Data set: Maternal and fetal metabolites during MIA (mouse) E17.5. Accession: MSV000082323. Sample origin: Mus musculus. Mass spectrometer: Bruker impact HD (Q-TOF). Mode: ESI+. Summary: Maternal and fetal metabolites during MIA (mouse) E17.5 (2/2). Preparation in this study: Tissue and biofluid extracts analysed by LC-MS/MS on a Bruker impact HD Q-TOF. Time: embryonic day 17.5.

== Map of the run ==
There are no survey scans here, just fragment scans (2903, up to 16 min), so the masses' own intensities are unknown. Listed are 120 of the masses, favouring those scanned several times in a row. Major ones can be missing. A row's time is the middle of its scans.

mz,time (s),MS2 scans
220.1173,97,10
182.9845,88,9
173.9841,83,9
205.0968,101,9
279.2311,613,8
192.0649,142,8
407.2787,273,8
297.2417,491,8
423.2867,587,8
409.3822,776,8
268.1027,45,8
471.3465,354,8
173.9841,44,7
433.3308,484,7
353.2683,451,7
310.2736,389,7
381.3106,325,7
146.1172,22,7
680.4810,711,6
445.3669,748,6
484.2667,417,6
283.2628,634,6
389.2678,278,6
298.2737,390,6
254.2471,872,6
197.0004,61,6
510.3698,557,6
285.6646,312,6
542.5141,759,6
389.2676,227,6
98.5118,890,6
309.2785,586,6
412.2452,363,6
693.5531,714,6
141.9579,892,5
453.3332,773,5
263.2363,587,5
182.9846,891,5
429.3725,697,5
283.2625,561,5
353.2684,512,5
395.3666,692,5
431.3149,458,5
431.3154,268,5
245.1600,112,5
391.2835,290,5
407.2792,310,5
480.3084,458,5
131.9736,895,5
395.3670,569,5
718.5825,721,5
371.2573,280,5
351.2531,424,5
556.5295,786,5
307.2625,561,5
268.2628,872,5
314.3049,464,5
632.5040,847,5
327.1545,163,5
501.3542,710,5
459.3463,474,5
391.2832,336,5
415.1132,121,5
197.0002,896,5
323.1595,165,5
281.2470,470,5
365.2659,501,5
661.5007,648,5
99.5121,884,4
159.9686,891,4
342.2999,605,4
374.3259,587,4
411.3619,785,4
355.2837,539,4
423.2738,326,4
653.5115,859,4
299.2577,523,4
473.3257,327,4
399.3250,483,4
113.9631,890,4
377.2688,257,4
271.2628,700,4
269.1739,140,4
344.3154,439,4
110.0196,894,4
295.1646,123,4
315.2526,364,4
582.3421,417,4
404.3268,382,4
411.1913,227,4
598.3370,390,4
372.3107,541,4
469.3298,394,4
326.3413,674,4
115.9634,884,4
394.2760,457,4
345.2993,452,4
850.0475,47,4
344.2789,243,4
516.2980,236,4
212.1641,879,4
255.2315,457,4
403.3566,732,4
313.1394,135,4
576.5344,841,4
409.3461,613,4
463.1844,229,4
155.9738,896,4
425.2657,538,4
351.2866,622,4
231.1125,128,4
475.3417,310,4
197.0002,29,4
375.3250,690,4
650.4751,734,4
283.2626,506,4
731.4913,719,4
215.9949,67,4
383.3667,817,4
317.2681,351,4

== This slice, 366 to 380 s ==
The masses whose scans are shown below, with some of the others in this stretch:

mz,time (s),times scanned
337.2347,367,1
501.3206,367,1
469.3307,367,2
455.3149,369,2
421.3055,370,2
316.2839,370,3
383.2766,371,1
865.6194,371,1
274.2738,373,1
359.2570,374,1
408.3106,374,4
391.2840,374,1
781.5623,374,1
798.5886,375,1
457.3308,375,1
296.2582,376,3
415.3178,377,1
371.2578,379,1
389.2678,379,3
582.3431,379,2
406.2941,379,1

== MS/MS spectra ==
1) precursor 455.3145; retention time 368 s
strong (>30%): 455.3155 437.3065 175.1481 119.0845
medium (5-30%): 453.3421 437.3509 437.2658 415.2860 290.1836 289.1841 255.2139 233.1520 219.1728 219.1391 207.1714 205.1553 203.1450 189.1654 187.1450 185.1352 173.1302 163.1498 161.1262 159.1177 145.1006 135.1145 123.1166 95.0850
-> Best ion formula, uncertain: C29H43O4+.

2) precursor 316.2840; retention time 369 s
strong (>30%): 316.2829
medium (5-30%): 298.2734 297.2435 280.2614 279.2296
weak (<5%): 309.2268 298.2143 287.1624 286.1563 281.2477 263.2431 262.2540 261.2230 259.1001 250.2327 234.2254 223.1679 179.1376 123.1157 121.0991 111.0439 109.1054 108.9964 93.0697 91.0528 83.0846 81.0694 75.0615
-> Ion formula C18H38NO3+; adduct and structure open.
Peaks: 316.2829 = precursor | 298.2734 = C18H36NO2+ (H2O lost) | 281.2477 = C18H33O2+ (H2O + NH3 lost) | 280.2614 = C18H34NO+ (2 H2O lost) | 123.1157 = C9H15+ | 111.0439 = C6H7O2+ | 93.0697 = C7H9+ | 83.0846 = C6H11+ | 81.0694 = C6H9+
Ranked candidates for C18H37NO3 [M+H]+: Prosopine, CC(O)CCCCCCCCCCC1CCC(O)C(CO)N1, p=14% | none of these, p=86%

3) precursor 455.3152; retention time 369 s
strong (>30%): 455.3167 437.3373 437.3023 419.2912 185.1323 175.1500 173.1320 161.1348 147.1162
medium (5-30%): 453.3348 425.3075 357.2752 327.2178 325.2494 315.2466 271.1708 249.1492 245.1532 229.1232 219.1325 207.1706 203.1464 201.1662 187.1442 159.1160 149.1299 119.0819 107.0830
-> Neutral losses: H2O to 437.3023. Low-mass fragments fit 173.1320 C13H17+, 159.1160 C12H15+, 147.1162 C11H15+. Formula: undetermined. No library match.

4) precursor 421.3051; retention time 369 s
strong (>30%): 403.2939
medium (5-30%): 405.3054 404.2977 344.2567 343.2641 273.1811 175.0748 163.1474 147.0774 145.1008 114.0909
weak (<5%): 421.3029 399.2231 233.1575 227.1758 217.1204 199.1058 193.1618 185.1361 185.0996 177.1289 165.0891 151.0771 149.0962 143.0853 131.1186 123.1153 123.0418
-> Neutral losses: H2O to 403.2939. Tentative formulas, best first: C24H41N2O4+, score 0.92. The first would be C24H40N2O4 as [M+H]+. Assuming C24H41N2O4+: fragments: 403.2939 C24H39N2O3+, 344.2567 C22H34NO2+, 273.1811 C13H25N2O4+, 175.0748 C11H11O2+, 163.1474 C12H19+, 145.1008 C11H13+, 114.0909 C6H12NO+. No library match.

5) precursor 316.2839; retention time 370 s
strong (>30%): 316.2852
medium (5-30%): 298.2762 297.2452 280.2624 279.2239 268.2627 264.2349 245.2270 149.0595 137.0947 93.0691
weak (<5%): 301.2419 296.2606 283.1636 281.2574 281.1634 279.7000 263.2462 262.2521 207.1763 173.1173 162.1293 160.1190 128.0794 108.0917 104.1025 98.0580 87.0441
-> Ion formula C18H38NO3+; adduct and structure open.

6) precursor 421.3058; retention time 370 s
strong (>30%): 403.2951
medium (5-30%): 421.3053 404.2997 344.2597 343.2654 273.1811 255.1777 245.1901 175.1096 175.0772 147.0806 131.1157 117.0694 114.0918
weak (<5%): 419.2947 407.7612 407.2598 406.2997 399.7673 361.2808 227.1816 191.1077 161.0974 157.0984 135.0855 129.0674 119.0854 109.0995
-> Neutral losses: H2O to 403.2951. Tentative formulas, best first: C24H41N2O4+, score 0.93. The first would be C24H40N2O4 as [M+H]+. Assuming C24H41N2O4+: assigned product ions: 403.2951 C24H39N2O3+, 273.1811 C13H25N2O4+, 245.1901 C17H25O+, 147.0806 C10H11O+, 117.0694 C9H9+, 114.0918 C6H12NO+. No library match.

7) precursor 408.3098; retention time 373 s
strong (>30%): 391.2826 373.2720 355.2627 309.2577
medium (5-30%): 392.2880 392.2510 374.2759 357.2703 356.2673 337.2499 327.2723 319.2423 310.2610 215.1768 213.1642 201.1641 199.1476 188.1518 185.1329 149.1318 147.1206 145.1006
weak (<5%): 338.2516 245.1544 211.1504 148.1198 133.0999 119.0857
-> Tentatively 12-Ketolithocholic acid, CC(CCC(=O)O)C1CCC2C3CCC4CC(O)CCC4(C)C3CC(=O)C12C (C24H38O4, [M+NH4]+).
Peaks: 391.2826 = C24H39O4+ (NH3 lost) | 373.2720 = C24H37O3+ (H2O + NH3 lost) | 355.2627 = C24H35O2+ (2 H2O + NH3 lost) | 337.2499 = C24H33O+ | 319.2423 = C24H31+ | 309.2577 = C23H33+ | 199.1476 = C15H19+ | 149.1318 = C11H17+ | 145.1006 = C11H13+ | 133.0999 = C10H13+ | 119.0857 = C9H11+
Ranked candidates for C24H38O4 [M+NH4]+: 12-Ketolithocholic acid, CC(CCC(=O)O)C1CCC2C3CCC4CC(O)CCC4(C)C3CC(=O)C12C, p=56% | 7beta-Hydroxy-12-oxo-5beta-cholan-24-oic Acid, CC(CCC(=O)O)C1CCC2C3C(O)CC4CCCCC4(C)C3CC(=O)C12C, p=7% | 3a,7k-chenodeoxy-cholic-acid, CC(CCC(=O)O)C1CCC2C3C(=O)CC4CC(O)CCC4(C)C3CCC12C, p=6% | none of these, p=31%

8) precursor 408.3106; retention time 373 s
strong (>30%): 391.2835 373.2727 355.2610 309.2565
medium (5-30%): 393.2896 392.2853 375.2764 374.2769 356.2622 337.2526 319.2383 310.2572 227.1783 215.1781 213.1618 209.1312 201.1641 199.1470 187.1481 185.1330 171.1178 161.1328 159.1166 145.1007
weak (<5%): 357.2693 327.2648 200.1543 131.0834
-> Tentatively 12-Ketolithocholic acid, CC(CCC(=O)O)C1CCC2C3CCC4CC(O)CCC4(C)C3CC(=O)C12C (C24H38O4, [M+NH4]+).
Peaks: 391.2835 = C24H39O4+ (NH3 lost) | 373.2727 = C24H37O3+ (H2O + NH3 lost) | 355.2610 = C24H35O2+ (2 H2O + NH3 lost) | 337.2526 = C24H33O+ | 309.2565 = C23H33+ | 215.1781 = C16H23+ (C8H19NO4 lost) | 209.1312 = C16H17+ | 199.1470 = C15H19+ | 187.1481 = C14H19+ | 161.1328 = C12H17+ | 159.1166 = C12H15+ | 145.1007 = C11H13+
Ranked candidates for C24H38O4 [M+NH4]+: 12-Ketolithocholic acid, CC(CCC(=O)O)C1CCC2C3CCC4CC(O)CCC4(C)C3CC(=O)C12C, p=56% | 7beta-Hydroxy-12-oxo-5beta-cholan-24-oic Acid, CC(CCC(=O)O)C1CCC2C3C(O)CC4CCCCC4(C)C3CC(=O)C12C, p=7% | 3a,7k-chenodeoxy-cholic-acid, CC(CCC(=O)O)C1CCC2C3C(=O)CC4CC(O)CCC4(C)C3CCC12C, p=6% | none of these, p=31%

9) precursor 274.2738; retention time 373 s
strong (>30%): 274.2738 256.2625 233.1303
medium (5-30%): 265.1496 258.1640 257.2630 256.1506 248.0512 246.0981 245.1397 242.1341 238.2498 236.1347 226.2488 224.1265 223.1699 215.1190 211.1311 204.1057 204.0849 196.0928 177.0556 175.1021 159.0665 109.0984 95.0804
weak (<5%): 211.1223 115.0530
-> Ion formula C16H36NO2+; adduct and structure open.

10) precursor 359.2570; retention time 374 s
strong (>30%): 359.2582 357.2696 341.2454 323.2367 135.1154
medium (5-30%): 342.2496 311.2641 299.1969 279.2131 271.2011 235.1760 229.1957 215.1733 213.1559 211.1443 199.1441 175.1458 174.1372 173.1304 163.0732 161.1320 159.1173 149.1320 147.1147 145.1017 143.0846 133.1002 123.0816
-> Ion formula C23H35O3+; adduct and structure open.

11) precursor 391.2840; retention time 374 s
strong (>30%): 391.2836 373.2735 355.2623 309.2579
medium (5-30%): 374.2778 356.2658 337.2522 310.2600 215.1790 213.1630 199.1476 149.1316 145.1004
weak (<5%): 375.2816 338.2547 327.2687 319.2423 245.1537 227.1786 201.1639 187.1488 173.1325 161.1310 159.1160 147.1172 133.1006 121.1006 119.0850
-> Comes out with scan 7, and together they fit one molecule, C24H38O4, as [M+NH4]+ there and [M+H]+ here. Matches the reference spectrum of 12-Ketolithocholic acid. Formula C24H38O4, ion [M+H]+, structure CC(CCC(=O)O)C1CCC2C3CCC4CC(O)CCC4(C)C3CC(=O)C12C. A positional isomer or stereoisomer could give the same spectrum.
Peaks: 391.2836 = precursor | 373.2735 = C24H37O3+ (H2O lost) | 355.2623 = C24H35O2+ (2 H2O lost) | 337.2522 = C24H33O+ (3 H2O lost) | 319.2423 = C24H31+ | 309.2579 = C23H33+ | 245.1537 = C16H21O2+ (C8H18O2 lost) | 227.1786 = C17H23+ (C7H16O4 lost) | 215.1790 = C16H23+ (C8H16O4 lost) | 213.1630 = C16H21+ (C8H18O4 lost) | 201.1639 = C15H21+ (C9H18O4 lost) | 199.1476 = C15H19+ (C9H20O4 lost) | 161.1310 = C12H17+ | 149.1316 = C11H17+ | 145.1004 = C11H13+

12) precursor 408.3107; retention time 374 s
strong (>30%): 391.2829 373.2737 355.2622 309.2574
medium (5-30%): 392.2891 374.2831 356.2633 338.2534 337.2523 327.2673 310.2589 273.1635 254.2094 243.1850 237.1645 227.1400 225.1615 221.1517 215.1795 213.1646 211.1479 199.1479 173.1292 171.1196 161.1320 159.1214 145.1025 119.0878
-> Elutes with scan 11, and the two masses fit one molecule, C24H38O4, as [M+H]+ there and [M+NH4]+ here. That would make the ion C24H42NO4+.
Peaks: 391.2829 = C24H39O4+ (NH3 lost) | 373.2737 = C24H37O3+ (H2O + NH3 lost) | 355.2622 = C24H35O2+ (2 H2O + NH3 lost) | 337.2523 = C24H33O+ | 327.2673 = C23H35O+ | 309.2574 = C23H33+ | 254.2094 = C15H28NO2+ (C9H14O2 lost) | 221.1517 = C14H21O2+ (C10H21NO2 lost) | 215.1795 = C16H23+ (C8H19NO4 lost) | 211.1479 = C16H19+ | 199.1479 = C15H19+ | 161.1320 = C12H17+

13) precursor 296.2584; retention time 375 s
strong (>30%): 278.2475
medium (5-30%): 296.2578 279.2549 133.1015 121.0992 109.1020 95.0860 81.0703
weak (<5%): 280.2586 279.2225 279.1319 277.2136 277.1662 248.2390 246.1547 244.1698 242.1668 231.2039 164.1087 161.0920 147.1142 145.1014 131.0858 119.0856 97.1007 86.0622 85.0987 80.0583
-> Ion formula C18H34NO2+; adduct and structure open.
Peaks: 296.2578 = precursor | 278.2475 = C18H32NO+ (H2O lost) | 133.1015 = C10H13+ | 97.1007 = C7H13+ (C11H21NO2 lost) | 95.0860 = C7H11+ | 81.0703 = C6H9+

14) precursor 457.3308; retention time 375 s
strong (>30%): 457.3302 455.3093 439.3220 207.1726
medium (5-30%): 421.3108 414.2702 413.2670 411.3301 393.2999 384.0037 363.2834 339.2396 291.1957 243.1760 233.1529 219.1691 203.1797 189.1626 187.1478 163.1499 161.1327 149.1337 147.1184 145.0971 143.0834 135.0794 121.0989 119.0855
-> Ion formula C29H45O4+; adduct and structure open.

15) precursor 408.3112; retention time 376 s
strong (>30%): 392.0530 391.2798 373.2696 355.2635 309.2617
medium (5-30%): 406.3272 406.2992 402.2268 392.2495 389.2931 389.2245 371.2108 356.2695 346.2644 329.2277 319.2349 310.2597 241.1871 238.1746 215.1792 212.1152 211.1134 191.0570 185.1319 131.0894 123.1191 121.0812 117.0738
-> Appears at about the same time as scan 11, and the two masses fit one molecule, C24H38O4, as [M+H]+ there and [M+NH4]+ here. That would make the ion C24H42NO4+.

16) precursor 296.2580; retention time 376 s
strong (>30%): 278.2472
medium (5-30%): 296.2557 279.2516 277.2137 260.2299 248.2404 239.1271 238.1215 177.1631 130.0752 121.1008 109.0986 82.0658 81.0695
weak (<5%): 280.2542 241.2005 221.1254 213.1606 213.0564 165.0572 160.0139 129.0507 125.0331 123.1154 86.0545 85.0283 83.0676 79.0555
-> Likely formula C18H33NO2 ([M+H]+, ion C18H34NO2+).
Peaks: 296.2557 = precursor | 278.2472 = C18H32NO+ (H2O lost) | 177.1631 = C13H21+ (C5H13NO2 lost) | 123.1154 = C9H15+ (C9H19NO2 lost) | 121.1008 = C9H13+ (C9H21NO2 lost) | 82.0658 = C5H8N+ | 81.0695 = C6H9+

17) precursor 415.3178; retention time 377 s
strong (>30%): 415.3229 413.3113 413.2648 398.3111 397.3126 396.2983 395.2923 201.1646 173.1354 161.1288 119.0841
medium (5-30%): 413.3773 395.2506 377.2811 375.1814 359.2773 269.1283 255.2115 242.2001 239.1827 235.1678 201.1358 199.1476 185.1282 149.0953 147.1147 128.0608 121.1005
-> Low-mass fragments fit 121.1005 C9H13+. Formula: undetermined. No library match.

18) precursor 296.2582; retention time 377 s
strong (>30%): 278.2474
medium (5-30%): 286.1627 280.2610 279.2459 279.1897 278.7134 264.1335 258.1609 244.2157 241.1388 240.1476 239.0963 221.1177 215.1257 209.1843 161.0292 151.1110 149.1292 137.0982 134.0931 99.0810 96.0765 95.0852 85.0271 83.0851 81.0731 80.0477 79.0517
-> Ion formula C18H34NO2+; adduct and structure open.
Peaks: 278.2474 = C18H32NO+ (H2O lost) | 151.1110 = C10H15O+ (C8H19NO lost) | 99.0810 = C6H11O+ (C12H23NO lost) | 95.0852 = C7H11+ | 85.0271 = C4H5O2+ | 83.0851 = C6H11+

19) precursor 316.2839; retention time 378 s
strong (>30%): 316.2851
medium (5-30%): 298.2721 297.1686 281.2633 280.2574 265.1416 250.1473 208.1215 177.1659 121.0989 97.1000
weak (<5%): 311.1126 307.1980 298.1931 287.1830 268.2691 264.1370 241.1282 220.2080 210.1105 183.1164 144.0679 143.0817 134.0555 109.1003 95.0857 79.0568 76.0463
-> Ion formula C18H38NO3+; adduct and structure open.

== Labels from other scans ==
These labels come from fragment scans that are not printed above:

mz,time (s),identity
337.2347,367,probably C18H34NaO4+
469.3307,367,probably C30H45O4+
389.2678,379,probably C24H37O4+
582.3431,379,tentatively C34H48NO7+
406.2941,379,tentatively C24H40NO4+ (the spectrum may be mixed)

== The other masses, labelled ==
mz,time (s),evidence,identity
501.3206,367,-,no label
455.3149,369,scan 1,tentatively C29H43O4+
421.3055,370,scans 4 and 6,no label
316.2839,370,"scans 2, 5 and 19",C18H38NO3+
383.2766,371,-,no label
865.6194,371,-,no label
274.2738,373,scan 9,probably C16H36NO2+
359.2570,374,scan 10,probably C23H35O3+
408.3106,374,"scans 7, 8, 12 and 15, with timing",probably [M+NH4]+ of the molecule that gives 391.2840 (putatively 12-Ketolithocholic acid)
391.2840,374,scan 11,"putatively 12-Ketolithocholic acid, C24H38O4 [M+H]+"
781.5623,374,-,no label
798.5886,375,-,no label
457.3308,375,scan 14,probably C29H45O4+
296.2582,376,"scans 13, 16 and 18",probably C18H33NO2 [M+H]+
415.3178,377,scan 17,no label
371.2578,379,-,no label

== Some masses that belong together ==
- At 374 s, 2 masses probably come from one molecule, putatively 12-Ketolithocholic acid (C24H38O4): 391.2840 [M+H]+ and 408.3106 [M+NH4]+.